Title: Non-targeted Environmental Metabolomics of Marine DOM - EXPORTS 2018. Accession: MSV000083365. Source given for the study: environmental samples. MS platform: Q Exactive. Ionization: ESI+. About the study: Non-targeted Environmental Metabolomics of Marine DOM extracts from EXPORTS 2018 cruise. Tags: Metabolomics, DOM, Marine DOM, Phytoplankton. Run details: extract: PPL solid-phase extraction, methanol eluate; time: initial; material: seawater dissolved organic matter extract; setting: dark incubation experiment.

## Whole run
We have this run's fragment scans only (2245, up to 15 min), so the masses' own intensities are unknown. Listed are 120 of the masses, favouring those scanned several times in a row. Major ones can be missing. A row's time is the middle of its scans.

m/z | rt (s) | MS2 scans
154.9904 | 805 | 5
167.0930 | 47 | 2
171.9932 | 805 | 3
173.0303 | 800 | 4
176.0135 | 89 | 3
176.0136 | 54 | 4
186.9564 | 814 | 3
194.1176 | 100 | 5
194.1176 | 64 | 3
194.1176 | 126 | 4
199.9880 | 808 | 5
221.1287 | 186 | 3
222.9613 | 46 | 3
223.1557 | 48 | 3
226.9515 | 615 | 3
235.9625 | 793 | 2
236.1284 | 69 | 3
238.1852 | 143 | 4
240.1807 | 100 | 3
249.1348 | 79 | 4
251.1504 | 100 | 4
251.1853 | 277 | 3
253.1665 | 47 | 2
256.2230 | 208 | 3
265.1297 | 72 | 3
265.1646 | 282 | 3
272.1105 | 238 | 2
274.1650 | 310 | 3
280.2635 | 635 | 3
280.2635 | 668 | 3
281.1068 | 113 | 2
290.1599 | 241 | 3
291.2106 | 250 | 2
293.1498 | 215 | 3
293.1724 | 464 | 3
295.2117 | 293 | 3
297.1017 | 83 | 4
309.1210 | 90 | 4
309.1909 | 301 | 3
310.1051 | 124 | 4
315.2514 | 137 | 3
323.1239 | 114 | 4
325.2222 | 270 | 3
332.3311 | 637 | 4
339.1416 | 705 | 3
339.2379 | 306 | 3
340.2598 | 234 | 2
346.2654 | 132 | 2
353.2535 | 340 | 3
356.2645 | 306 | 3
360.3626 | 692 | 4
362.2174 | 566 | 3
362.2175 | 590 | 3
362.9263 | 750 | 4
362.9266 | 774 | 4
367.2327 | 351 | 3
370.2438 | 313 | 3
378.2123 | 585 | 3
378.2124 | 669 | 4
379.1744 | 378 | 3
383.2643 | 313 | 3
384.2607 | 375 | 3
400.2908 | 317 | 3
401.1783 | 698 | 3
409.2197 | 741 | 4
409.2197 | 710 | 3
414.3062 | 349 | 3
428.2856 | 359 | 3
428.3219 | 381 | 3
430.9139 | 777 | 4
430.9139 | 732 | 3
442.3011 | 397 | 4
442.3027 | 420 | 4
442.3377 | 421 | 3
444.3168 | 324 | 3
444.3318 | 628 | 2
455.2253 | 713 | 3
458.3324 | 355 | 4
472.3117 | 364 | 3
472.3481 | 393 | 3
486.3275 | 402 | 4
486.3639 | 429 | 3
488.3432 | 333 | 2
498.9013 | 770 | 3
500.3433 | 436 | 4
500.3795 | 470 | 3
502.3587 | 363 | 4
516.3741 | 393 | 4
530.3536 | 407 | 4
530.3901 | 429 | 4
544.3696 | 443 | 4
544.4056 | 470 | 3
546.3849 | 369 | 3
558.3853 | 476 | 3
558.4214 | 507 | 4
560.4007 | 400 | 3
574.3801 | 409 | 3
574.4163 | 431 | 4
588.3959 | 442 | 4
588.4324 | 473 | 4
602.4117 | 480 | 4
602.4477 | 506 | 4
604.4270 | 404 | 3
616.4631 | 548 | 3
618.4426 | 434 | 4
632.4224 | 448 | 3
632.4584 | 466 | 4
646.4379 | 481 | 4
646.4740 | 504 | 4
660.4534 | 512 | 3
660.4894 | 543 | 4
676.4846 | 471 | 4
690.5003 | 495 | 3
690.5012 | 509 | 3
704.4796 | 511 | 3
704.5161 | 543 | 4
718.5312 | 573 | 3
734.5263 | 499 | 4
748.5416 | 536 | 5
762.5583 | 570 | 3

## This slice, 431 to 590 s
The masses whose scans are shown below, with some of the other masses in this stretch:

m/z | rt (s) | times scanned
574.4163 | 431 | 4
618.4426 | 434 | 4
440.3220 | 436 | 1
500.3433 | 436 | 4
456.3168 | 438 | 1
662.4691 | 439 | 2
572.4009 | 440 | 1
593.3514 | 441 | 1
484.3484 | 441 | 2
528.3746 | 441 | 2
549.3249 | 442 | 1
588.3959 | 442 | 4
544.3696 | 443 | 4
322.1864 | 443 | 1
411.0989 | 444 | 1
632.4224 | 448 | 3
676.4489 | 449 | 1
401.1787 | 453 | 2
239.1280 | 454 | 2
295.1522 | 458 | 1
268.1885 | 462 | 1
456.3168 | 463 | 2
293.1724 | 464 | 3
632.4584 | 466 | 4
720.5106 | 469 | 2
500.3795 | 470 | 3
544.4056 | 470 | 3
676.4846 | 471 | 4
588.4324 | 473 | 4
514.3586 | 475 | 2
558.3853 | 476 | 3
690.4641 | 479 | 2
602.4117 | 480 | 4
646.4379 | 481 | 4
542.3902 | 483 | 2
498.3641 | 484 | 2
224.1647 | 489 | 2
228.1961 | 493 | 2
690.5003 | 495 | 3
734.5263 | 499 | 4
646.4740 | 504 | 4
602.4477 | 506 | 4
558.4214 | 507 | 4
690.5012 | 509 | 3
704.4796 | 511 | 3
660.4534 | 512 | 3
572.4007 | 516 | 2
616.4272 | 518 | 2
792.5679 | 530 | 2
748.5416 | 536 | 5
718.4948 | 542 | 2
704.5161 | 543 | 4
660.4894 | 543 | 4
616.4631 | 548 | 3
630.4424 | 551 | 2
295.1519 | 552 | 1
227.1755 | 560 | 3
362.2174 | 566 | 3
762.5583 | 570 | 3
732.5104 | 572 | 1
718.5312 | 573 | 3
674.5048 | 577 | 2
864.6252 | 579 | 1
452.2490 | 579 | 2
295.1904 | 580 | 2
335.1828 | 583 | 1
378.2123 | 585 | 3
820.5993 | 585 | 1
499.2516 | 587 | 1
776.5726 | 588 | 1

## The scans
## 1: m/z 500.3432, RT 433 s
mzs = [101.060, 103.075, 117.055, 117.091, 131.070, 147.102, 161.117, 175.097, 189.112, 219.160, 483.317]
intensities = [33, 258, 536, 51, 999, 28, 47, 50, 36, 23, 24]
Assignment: Likely formula C23H46O10 ([M+NH4]+, ion C23H50NO10+). Estimated probability 0.93.
Fragment ions: 175.097: C8H15O4+; 161.117: C8H17O3+; 131.070: C6H11O3+; 117.091: C6H13O2+; 117.055: C5H9O3+; 103.075: C5H11O2+

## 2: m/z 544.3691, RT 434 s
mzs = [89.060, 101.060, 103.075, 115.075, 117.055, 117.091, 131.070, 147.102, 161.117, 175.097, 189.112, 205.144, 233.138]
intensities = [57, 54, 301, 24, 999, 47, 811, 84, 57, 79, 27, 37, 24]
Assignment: Likely formula C25H50O11 ([M+NH4]+, ion C25H54NO11+). Estimated probability 0.99.
Fragment ions: 175.097: C8H15O4+; 161.117: C8H17O3+; 147.102: C7H15O3+; 131.070: C6H11O3+; 117.091: C6H13O2+; 117.055: C5H9O3+; 103.075: C5H11O2+; 101.060: C5H9O2+; 89.060: C4H9O2+

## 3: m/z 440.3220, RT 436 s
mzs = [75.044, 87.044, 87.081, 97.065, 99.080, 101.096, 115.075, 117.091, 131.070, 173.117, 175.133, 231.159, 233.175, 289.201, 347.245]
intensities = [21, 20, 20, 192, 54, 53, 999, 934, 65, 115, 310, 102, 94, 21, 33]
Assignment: Likely formula C21H42O8 ([M+NH4]+, ion C21H46NO8+). Estimated probability 0.98.
Fragment ions: 233.175: C12H25O4+; 231.159: C12H23O4+; 175.133: C9H19O3+; 173.117: C9H17O3+; 131.070: C6H11O3+; 117.091: C6H13O2+; 115.075: C6H11O2+; 101.096: C6H13O+; 99.080: C6H11O+; 97.065: C6H9O+
Structure candidates for C21H42O8 [M+NH4]+, most likely first: CC(O)COC(C)COC(C)COC(C)COC(C)COC(C)COCC1CO1 (in silico), p=13%; not listed, p=87%

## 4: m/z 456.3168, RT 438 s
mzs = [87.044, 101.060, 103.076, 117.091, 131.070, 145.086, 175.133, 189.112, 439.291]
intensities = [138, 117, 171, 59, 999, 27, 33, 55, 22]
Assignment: Likely formula C21H42O9 ([M+NH4]+, ion C21H46NO9+). Estimated probability 0.86.
Fragment ions: 189.112: C9H17O4+; 131.070: C6H11O3+; 117.091: C6H13O2+; 103.076: C5H11O2+; 101.060: C5H9O2+; 87.044: C4H7O2+

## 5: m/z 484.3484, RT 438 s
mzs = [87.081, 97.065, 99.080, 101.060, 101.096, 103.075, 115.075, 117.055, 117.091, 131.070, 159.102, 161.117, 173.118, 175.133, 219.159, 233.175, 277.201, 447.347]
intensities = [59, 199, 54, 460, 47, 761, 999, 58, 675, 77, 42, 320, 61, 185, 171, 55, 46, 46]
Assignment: Likely formula C23H46O9 ([M+NH4]+, ion C23H50NO9+). Estimated probability 0.75.
Fragment ions: 277.201: C14H29O5+; 233.175: C12H25O4+; 219.159: C11H23O4+; 175.133: C9H19O3+; 173.118: C9H17O3+; 161.117: C8H17O3+; 159.102: C8H15O3+; 131.070: C6H11O3+; 117.091: C6H13O2+; 117.055: C5H9O3+; 115.075: C6H11O2+; 103.075: C5H11O2+; 101.096: C6H13O+; 101.060: C5H9O2+; 99.080: C6H11O+; 97.065: C6H9O+; 87.081: C5H11O+

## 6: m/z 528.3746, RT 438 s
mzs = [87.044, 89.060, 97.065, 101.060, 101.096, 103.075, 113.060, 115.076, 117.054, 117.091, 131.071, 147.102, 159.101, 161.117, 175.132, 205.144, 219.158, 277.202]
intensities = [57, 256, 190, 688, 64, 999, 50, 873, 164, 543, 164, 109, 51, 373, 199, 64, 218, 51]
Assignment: Ranked ion formulas (unconfirmed): C25H54NO10+, score 0.67. Top candidate: [M+NH4]+ of C25H50O10. Under C25H54NO10+: assigned ions: 277.202 C14H29O5+, 219.158 C11H23O4+, 205.144 C10H21O4+, 175.132 C9H19O3+, 161.117 C8H17O3+, 159.101 C8H15O3+, 147.102 C7H15O3+, 131.071 C6H11O3+, 117.091 C6H13O2+, 117.054 C5H9O3+, 115.076 C6H11O2+, 113.060 C6H9O2+, 103.075 C5H11O2+, 101.096 C6H13O+, 101.060 C5H9O2+, 97.065 C6H9O+, 89.060 C4H9O2+, 87.044 C4H7O2+. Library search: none.

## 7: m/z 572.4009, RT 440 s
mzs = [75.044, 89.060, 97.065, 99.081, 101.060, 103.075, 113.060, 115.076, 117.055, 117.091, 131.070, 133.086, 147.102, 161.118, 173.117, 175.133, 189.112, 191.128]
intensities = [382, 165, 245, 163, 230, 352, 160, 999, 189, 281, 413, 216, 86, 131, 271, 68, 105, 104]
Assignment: Ion formula probably C27H58NO11+. Estimated probability 0.56.
Fragment ions: 191.128: C9H19O4+; 189.112: C9H17O4+; 175.133: C9H19O3+; 173.117: C9H17O3+; 161.118: C8H17O3+; 147.102: C7H15O3+; 133.086: C6H13O3+; 131.070: C6H11O3+; 117.091: C6H13O2+; 117.055: C5H9O3+; 115.076: C6H11O2+; 113.060: C6H9O2+; 103.075: C5H11O2+; 101.060: C5H9O2+; 99.081: C6H11O+; 97.065: C6H9O+; 89.060: C4H9O2+; 75.044: C3H7O2+

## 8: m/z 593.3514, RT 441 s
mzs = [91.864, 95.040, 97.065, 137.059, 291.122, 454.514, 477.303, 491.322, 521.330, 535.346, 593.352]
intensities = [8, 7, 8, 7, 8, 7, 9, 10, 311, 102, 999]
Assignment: Likely formula C27H54O12 ([M+Na]+, ion C27H54NaO12+). This ion alone may not settle the call. Estimated probability 0.92.
Fragment ions: 593.352: C27H54NaO12+ precursor; 535.346: C25H52NaO10+ (loss of C2H2O2); 521.330: C24H50NaO10+ (loss of C3H4O2)

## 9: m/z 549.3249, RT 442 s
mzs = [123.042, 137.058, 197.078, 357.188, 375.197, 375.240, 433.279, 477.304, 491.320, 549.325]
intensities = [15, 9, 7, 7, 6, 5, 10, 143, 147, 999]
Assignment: Elutes with scan 2, and together they fit one molecule, C25H50O11, as [M+NH4]+ there and [M+Na]+ here. The ion is then C25H50NaO11+.
Fragment ions: 549.325: C25H50NaO11+ precursor; 491.320: C23H48NaO9+ (loss of C2H2O2); 477.304: C22H46NaO9+ (loss of C3H4O2); 433.279: C22H41O8+; 357.188: C16H30NaO7+; 197.078: C8H14NaO4+; 137.058: C6H10NaO2+; 123.042: C5H8NaO2+

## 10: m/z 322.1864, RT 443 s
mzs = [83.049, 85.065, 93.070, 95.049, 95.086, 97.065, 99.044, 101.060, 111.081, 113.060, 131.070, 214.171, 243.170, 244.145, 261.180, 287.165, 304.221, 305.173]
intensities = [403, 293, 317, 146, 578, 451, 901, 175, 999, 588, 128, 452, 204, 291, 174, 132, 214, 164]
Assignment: Ion formula probably C14H28NO7+. Estimated probability 0.75.
Fragment ions: 131.070: C6H11O3+; 113.060: C6H9O2+; 111.081: C7H11O+; 101.060: C5H9O2+; 99.044: C5H7O2+; 97.065: C6H9O+; 95.086: C7H11+; 95.049: C6H7O+; 93.070: C7H9+; 85.065: C5H9O+; 83.049: C5H7O+

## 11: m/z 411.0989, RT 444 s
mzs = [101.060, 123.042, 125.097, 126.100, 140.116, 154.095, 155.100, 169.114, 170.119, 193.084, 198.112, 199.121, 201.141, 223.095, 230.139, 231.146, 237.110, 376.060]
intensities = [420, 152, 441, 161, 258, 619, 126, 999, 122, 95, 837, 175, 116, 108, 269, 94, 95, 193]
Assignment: Low-mass fragments fit 101.060 C5H9O2+. No formula scored well. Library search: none.

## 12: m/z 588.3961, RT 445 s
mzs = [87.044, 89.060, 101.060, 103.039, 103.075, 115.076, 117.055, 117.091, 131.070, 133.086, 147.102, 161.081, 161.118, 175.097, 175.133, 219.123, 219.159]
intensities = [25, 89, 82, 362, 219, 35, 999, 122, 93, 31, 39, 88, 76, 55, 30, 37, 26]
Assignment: Comes out with scan 8, and together they fit one molecule, C27H54O12, as [M+Na]+ there and [M+NH4]+ here. So this ion is probably C27H58NO12+.
Fragment ions: 175.097: C8H15O4+; 161.118: C8H17O3+; 161.081: C7H13O4+; 131.070: C6H11O3+; 117.091: C6H13O2+; 117.055: C5H9O3+; 103.075: C5H11O2+; 103.039: C4H7O3+; 101.060: C5H9O2+; 89.060: C4H9O2+
Structure candidates for C27H54O12 [M+NH4]+, most likely first: CCOCCOCCOCCOCCOCCOCCOCCOCCOCCOCCC(=O)OC(C)(C)C, p=4%; CCCCCCOCCOCCOCCOCCOCCOCCOCCOCCOCCOCC(=O)OC, p=4%; CCC(C)COCCOCCOCCOCCOCCOCCOCCOCCOCCOCCC(=O)OC, p=3%; CCCCOCCOCCOCCOCCOCCOCCOCCOCCOCCOCCC(=O)OCC, p=3%; not listed, p=86%

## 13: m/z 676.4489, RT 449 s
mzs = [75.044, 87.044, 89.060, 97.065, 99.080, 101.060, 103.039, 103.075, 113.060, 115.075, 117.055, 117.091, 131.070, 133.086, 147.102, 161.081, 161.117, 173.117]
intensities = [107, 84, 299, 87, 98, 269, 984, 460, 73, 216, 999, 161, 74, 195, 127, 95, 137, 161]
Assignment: Low-mass fragments fit 173.117 C9H17O3+, 161.117 C8H17O3+, 161.081 C7H13O4+, 147.102 C7H15O3+, 133.086 C6H13O3+, 131.070 C6H11O3+, 117.091 C6H13O2+, 117.055 C5H9O3+, 115.075 C6H11O2+, 103.075 C5H11O2+, 103.039 C4H7O3+, 101.060 C5H9O2+, 99.080 C6H11O+, 97.065 C6H9O+, 89.060 C4H9O2+, 87.044 C4H7O2+, 75.044 C3H7O2+. Possible markers: 133.086 (polyethylene glycol unit), 89.060 (polyethylene glycol unit). No formula scored well. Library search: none.

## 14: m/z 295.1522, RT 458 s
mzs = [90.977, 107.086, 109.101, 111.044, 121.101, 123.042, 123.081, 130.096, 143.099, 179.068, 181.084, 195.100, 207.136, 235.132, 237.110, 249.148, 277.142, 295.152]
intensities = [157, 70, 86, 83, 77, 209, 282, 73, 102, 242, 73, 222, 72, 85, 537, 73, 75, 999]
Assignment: Ion formula probably C14H24NaO5+. A better scan would help confirm this. Estimated probability 0.71.
Fragment ions: 295.152: C14H24NaO5+ precursor; 237.110: C11H18NaO4+ (loss of C3H6O); 235.132: C14H19O3+; 207.136: C11H20NaO2+ (loss of C3H4O3); 195.100: C9H16NaO3+; 181.084: C8H14NaO3+; 179.068: C8H12NaO3+; 123.081: C8H11O+; 123.042: C5H8NaO2+; 121.101: C9H13+; 111.044: C6H7O2+; 109.101: C8H13+; 107.086: C8H11+

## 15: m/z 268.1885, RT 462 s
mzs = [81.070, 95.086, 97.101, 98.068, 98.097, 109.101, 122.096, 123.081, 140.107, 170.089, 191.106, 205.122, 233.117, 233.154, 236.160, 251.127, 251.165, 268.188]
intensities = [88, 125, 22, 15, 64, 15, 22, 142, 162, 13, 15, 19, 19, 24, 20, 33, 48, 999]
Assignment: Low-mass fragments fit 122.096 C8H12N+, 98.097 C6H12N+, 97.101 C7H13+. No formula scored well. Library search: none.

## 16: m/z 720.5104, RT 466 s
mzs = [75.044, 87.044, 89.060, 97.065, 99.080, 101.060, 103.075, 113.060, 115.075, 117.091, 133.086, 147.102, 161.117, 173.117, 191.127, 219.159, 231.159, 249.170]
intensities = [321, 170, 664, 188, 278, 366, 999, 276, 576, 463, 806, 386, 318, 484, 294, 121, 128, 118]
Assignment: Ion formula probably C34H74NO14+. Estimated probability 0.65.
Fragment ions: 249.170: C12H25O5+; 231.159: C12H23O4+; 219.159: C11H23O4+; 191.127: C9H19O4+; 173.117: C9H17O3+; 161.117: C8H17O3+; 147.102: C7H15O3+; 133.086: C6H13O3+; 117.091: C6H13O2+; 115.075: C6H11O2+; 113.060: C6H9O2+; 103.075: C5H11O2+; 101.060: C5H9O2+; 99.080: C6H11O+; 97.065: C6H9O+; 89.060: C4H9O2+; 87.044: C4H7O2+; 75.044: C3H7O2+

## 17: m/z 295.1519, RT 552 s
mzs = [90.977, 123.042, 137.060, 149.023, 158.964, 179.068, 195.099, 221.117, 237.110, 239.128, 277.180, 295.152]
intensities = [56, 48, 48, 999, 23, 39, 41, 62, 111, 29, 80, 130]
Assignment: Ion formula probably C14H24NaO5+.

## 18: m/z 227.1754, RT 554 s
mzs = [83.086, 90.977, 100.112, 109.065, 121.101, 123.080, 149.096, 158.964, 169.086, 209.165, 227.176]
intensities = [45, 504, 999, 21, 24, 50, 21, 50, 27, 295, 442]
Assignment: Likely formula C12H22N2O2 ([M+H]+, ion C12H23N2O2+). Estimated probability 0.84.
Fragment ions: 227.176: C12H23N2O2+ precursor; 209.165: C12H21N2O+ (loss of H2O); 123.080: C8H11O+; 100.112: C6H14N+; 83.086: C6H11+
Structure candidates for C12H22N2O2 [M+H]+, most likely first: 1,8-diazacyclotetradecane-2,7-dione, O=C1CCCCC(=O)NCCCCCCN1, p=49%; not listed, p=51%

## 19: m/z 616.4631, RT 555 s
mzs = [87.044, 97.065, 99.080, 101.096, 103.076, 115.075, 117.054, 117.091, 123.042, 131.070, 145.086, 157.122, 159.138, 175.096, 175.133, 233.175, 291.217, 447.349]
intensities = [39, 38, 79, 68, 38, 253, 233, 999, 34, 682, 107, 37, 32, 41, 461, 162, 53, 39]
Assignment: [M+NH4]+ of C30H62O11; best candidate, uncertain: PPG (10), CC(O)COC(C)COC(C)COC(C)COC(C)COC(C)COC(C)COC(C)COC(C)COC(C)CO. Estimated probability 0.54.
Fragment ions: 291.217: C15H31O5+; 233.175: C12H25O4+; 175.133: C9H19O3+; 175.096: C8H15O4+; 145.086: C7H13O3+; 131.070: C6H11O3+; 117.091: C6H13O2+; 117.054: C5H9O3+; 115.075: C6H11O2+; 101.096: C6H13O+; 99.080: C6H11O+
Structure candidates for C30H62O11 [M+NH4]+, most likely first: PPG (10), CC(O)COC(C)COC(C)COC(C)COC(C)COC(C)COC(C)COC(C)COC(C)COC(C)CO, p=54%; not listed, p=46%

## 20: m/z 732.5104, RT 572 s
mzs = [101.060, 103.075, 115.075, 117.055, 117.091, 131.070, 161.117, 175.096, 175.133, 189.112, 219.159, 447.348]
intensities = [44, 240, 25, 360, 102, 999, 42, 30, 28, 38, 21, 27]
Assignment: Low-mass fragments fit 131.070 C6H11O3+, 117.091 C6H13O2+, 117.055 C5H9O3+, 103.075 C5H11O2+. Ranked ion formulas (unconfirmed): C35H74NO14+, score 0.32; C39H76NO7P2+, score 0.18. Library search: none.

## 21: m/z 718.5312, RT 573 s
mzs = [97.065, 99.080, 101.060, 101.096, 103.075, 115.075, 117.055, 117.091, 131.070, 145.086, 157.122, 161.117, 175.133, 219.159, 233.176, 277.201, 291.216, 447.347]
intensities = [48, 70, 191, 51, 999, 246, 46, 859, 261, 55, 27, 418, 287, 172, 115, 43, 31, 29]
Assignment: Likely formula C35H72O13 ([M+NH4]+, ion C35H76NO13+). Estimated probability 0.90.
Fragment ions: 277.201: C14H29O5+; 233.176: C12H25O4+; 219.159: C11H23O4+; 175.133: C9H19O3+; 161.117: C8H17O3+; 145.086: C7H13O3+; 131.070: C6H11O3+; 117.091: C6H13O2+; 117.055: C5H9O3+; 115.075: C6H11O2+; 103.075: C5H11O2+; 101.096: C6H13O+; 101.060: C5H9O2+; 99.080: C6H11O+; 97.065: C6H9O+
Structure candidates for C35H72O13 [M+NH4]+, most likely first: CC(O)COC(C)COC(C)COC(C)COC(C)COC(C)COC(C)COC(C)COC(C)COC(C)COC(C)COCCO (in silico), p=13%; CC(CO)OCC(C)OCC(C)OCC(C)OCC(C)OCC(C)OCC(C)OCC(C)OCC(C)OCC(C)OCC(C)OCCO (in silico), p=5%; not listed, p=82%

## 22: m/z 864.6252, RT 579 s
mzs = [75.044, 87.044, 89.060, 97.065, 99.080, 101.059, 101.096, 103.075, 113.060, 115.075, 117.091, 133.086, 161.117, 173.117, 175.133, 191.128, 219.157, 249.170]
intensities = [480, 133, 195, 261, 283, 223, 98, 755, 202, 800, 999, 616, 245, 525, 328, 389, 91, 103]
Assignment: Likely formula C42H86O16 ([M+NH4]+, ion C42H90NO16+). Estimated probability 0.78.
Fragment ions: 249.170: C12H25O5+; 191.128: C9H19O4+; 175.133: C9H19O3+; 173.117: C9H17O3+; 161.117: C8H17O3+; 133.086: C6H13O3+; 117.091: C6H13O2+; 115.075: C6H11O2+; 113.060: C6H9O2+; 103.075: C5H11O2+; 101.096: C6H13O+; 101.059: C5H9O2+; 99.080: C6H11O+; 97.065: C6H9O+; 89.060: C4H9O2+; 87.044: C4H7O2+; 75.044: C3H7O2+

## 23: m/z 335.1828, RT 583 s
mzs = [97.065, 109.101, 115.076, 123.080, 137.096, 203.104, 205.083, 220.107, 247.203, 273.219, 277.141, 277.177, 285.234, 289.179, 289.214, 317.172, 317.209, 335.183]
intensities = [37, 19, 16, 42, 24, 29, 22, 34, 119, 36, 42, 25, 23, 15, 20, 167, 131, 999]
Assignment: Likely formula C17H28O5 ([M+Na]+, ion C17H28NaO5+). Estimated probability 0.80.
Fragment ions: 335.183: C17H28NaO5+ precursor; 317.172: C17H26NaO4+ (loss of H2O); 277.177: C15H26NaO3+ (loss of C2H2O2); 277.141: C14H22NaO4+ (loss of C3H6O); 247.203: C15H28NaO+ (loss of C2O4); 205.083: C10H14NaO3+; 203.104: C11H16NaO2+; 137.096: C9H13O+; 123.080: C8H11O+; 115.076: C6H11O2+; 109.101: C8H13+; 97.065: C6H9O+

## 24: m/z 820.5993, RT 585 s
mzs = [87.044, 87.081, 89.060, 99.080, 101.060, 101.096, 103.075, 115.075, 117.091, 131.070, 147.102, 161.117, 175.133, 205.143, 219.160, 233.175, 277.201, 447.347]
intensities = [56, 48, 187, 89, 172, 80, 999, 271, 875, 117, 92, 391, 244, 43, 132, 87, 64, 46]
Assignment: Ion formula probably C40H86NO15+. Estimated probability 0.53.
Fragment ions: 447.347: C28H47O4+; 277.201: C14H29O5+; 233.175: C12H25O4+; 219.160: C11H23O4+; 205.143: C10H21O4+; 175.133: C9H19O3+; 161.117: C8H17O3+; 147.102: C7H15O3+; 131.070: C6H11O3+; 117.091: C6H13O2+; 115.075: C6H11O2+; 103.075: C5H11O2+; 101.096: C6H13O+; 101.060: C5H9O2+; 99.080: C6H11O+; 89.060: C4H9O2+; 87.081: C5H11O+; 87.044: C4H7O2+
Structure candidates for C40H82O15 [M+NH4]+, most likely first: CC(CO)OCC(C)OCC(C)OCC(C)OCC(C)OCC(C)OCC(C)OCC(C)OCC(C)OCC(C)OCC(C)OCC(C)OCCOCCO (in silico), p=10%; not listed, p=90%

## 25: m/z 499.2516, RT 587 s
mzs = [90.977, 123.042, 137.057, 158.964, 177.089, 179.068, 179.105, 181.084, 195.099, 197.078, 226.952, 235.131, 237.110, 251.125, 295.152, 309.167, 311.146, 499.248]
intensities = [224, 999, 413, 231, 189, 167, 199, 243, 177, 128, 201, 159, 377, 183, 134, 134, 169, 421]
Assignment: Ion formula probably C23H40NaO10+. Estimated probability 0.75.
Fragment ions: 499.248: C23H40NaO10+ precursor; 311.146: C14H24NaO6+; 309.167: C15H26NaO5+; 295.152: C14H24NaO5+; 251.125: C12H20NaO4+; 237.110: C11H18NaO4+; 235.131: C12H20NaO3+; 197.078: C8H14NaO4+; 195.099: C9H16NaO3+; 181.084: C8H14NaO3+; 179.105: C9H16NaO2+; 179.068: C8H12NaO3+; 177.089: C9H14NaO2+; 137.057: C6H10NaO2+; 123.042: C5H8NaO2+

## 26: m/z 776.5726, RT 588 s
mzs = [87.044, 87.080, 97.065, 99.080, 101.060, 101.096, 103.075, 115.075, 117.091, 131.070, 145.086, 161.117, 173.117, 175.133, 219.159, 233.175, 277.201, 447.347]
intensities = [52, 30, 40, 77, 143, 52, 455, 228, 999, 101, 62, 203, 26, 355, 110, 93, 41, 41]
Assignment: Likely formula C38H78O14 ([M+NH4]+, ion C38H82NO14+). Estimated probability 0.78.
Fragment ions: 277.201: C14H29O5+; 233.175: C12H25O4+; 219.159: C11H23O4+; 175.133: C9H19O3+; 161.117: C8H17O3+; 145.086: C7H13O3+; 131.070: C6H11O3+; 117.091: C6H13O2+; 115.075: C6H11O2+; 103.075: C5H11O2+; 101.096: C6H13O+; 101.060: C5H9O2+; 99.080: C6H11O+; 87.044: C4H7O2+
Structure candidates for C38H78O14 [M+NH4]+, most likely first: CCOCC(O)COC(C)COC(C)COC(C)COC(C)COC(C)COC(C)COC(C)COC(C)COC(C)COC(C)COC(C)CO, p=13%; CC(O)COC(C)COC(C)COC(C)COC(C)COC(C)COC(C)COC(C)COC(C)COC(C)COC(C)COC(C)COCCO (in silico), p=8%; CC(CO)OCC(C)OCC(C)OCC(C)OCC(C)OCC(C)OCC(C)OCC(C)OCC(C)OCC(C)OCC(C)OCC(C)OCCO (in silico), p=6%; not listed, p=73%

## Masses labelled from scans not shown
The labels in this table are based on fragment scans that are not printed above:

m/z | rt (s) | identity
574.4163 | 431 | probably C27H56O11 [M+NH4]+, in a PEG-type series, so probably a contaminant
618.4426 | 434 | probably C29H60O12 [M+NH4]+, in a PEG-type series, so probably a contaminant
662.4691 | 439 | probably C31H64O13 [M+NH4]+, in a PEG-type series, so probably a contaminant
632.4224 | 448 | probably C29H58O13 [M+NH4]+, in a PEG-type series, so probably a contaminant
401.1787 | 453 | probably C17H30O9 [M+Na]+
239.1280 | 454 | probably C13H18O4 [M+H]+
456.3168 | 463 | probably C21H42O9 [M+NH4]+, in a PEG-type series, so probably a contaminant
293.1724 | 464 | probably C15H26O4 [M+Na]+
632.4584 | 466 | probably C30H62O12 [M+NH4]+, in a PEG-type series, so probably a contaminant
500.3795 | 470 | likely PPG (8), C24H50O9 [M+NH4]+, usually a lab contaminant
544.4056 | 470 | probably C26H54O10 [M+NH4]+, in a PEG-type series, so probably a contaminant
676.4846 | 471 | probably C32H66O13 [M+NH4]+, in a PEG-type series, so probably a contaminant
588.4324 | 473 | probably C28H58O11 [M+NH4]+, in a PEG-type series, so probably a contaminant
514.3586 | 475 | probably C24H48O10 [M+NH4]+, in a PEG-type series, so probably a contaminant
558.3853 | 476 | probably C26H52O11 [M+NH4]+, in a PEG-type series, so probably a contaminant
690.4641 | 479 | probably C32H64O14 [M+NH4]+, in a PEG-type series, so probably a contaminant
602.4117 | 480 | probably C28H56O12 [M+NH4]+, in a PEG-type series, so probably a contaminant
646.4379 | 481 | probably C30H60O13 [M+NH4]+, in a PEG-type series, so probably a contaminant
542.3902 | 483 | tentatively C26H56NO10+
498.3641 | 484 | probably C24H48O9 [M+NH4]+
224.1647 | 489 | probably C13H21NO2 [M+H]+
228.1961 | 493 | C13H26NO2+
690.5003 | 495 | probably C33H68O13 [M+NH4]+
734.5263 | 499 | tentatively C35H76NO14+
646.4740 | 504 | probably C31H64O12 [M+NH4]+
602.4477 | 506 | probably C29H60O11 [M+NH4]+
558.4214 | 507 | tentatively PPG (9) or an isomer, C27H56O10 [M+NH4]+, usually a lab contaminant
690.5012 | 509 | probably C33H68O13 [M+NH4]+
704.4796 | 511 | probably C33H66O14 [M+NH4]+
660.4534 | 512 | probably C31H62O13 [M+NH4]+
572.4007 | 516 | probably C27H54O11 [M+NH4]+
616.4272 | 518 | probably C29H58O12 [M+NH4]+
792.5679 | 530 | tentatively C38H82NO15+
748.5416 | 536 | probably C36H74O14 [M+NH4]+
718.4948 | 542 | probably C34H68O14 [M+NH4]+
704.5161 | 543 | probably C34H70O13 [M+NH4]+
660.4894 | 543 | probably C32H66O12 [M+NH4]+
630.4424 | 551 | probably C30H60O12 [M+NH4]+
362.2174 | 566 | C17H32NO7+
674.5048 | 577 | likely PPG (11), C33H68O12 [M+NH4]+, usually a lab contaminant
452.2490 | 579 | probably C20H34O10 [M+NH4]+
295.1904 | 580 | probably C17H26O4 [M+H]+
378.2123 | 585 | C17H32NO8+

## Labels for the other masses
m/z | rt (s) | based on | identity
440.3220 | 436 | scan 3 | probably C21H42O8 [M+NH4]+
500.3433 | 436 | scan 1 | probably C23H46O10 [M+NH4]+, in a PEG-type series, so probably a contaminant
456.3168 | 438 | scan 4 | probably C21H42O9 [M+NH4]+, in a PEG-type series, so probably a contaminant
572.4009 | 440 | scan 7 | tentatively C27H58NO11+
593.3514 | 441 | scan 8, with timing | probably [M+Na]+ of the molecule that gives 588.3959 (C27H54O12), in a PEG-type series, so probably a contaminant
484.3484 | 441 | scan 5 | probably C23H46O9 [M+NH4]+
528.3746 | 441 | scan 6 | unlabelled
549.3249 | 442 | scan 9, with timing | probably [M+Na]+ of the molecule that gives 544.3696 (C25H50O11), in a PEG-type series, so probably a contaminant
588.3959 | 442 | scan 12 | probably C27H54O12 [M+NH4]+, in a PEG-type series, so probably a contaminant
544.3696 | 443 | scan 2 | probably C25H50O11 [M+NH4]+, in a PEG-type series, so probably a contaminant
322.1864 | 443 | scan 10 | tentatively C14H28NO7+
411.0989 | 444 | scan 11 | unlabelled
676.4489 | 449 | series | likely a PEG-type polymer or detergent, in a series 44.026 Da apart in neutral mass
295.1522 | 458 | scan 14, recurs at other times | tentatively C14H24NaO5+ (perhaps background, or a peak's tail)
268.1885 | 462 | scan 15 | unlabelled
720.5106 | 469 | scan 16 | tentatively C34H74NO14+, in a PEG-type series, so probably a contaminant
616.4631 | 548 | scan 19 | tentatively PPG (10), C30H62O11 [M+NH4]+, usually a lab contaminant
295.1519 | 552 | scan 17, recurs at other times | tentatively C14H24NaO5+ (perhaps background, or a peak's tail)
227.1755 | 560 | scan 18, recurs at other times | probably C12H22N2O2 [M+H]+ (perhaps background, or a peak's tail)
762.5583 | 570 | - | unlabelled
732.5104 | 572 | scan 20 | unlabelled
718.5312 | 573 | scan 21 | probably C35H72O13 [M+NH4]+
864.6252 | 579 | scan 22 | probably C42H86O16 [M+NH4]+
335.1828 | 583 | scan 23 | probably C17H28O5 [M+Na]+
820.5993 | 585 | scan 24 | tentatively C40H86NO15+
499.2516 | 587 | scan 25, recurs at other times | tentatively C23H40NaO10+ (perhaps background, or a peak's tail)
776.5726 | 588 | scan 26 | probably C38H78O14 [M+NH4]+

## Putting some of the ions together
- At 442 s, 2 masses probably come from one molecule, C27H54O12, in a PEG-type series, so probably a contaminant: 588.3959 [M+NH4]+ and 593.3514 [M+Na]+.
- At 443 s, 2 masses probably come from one molecule, C25H50O11, in a PEG-type series, so probably a contaminant: 544.3696 [M+NH4]+ and 549.3249 [M+Na]+.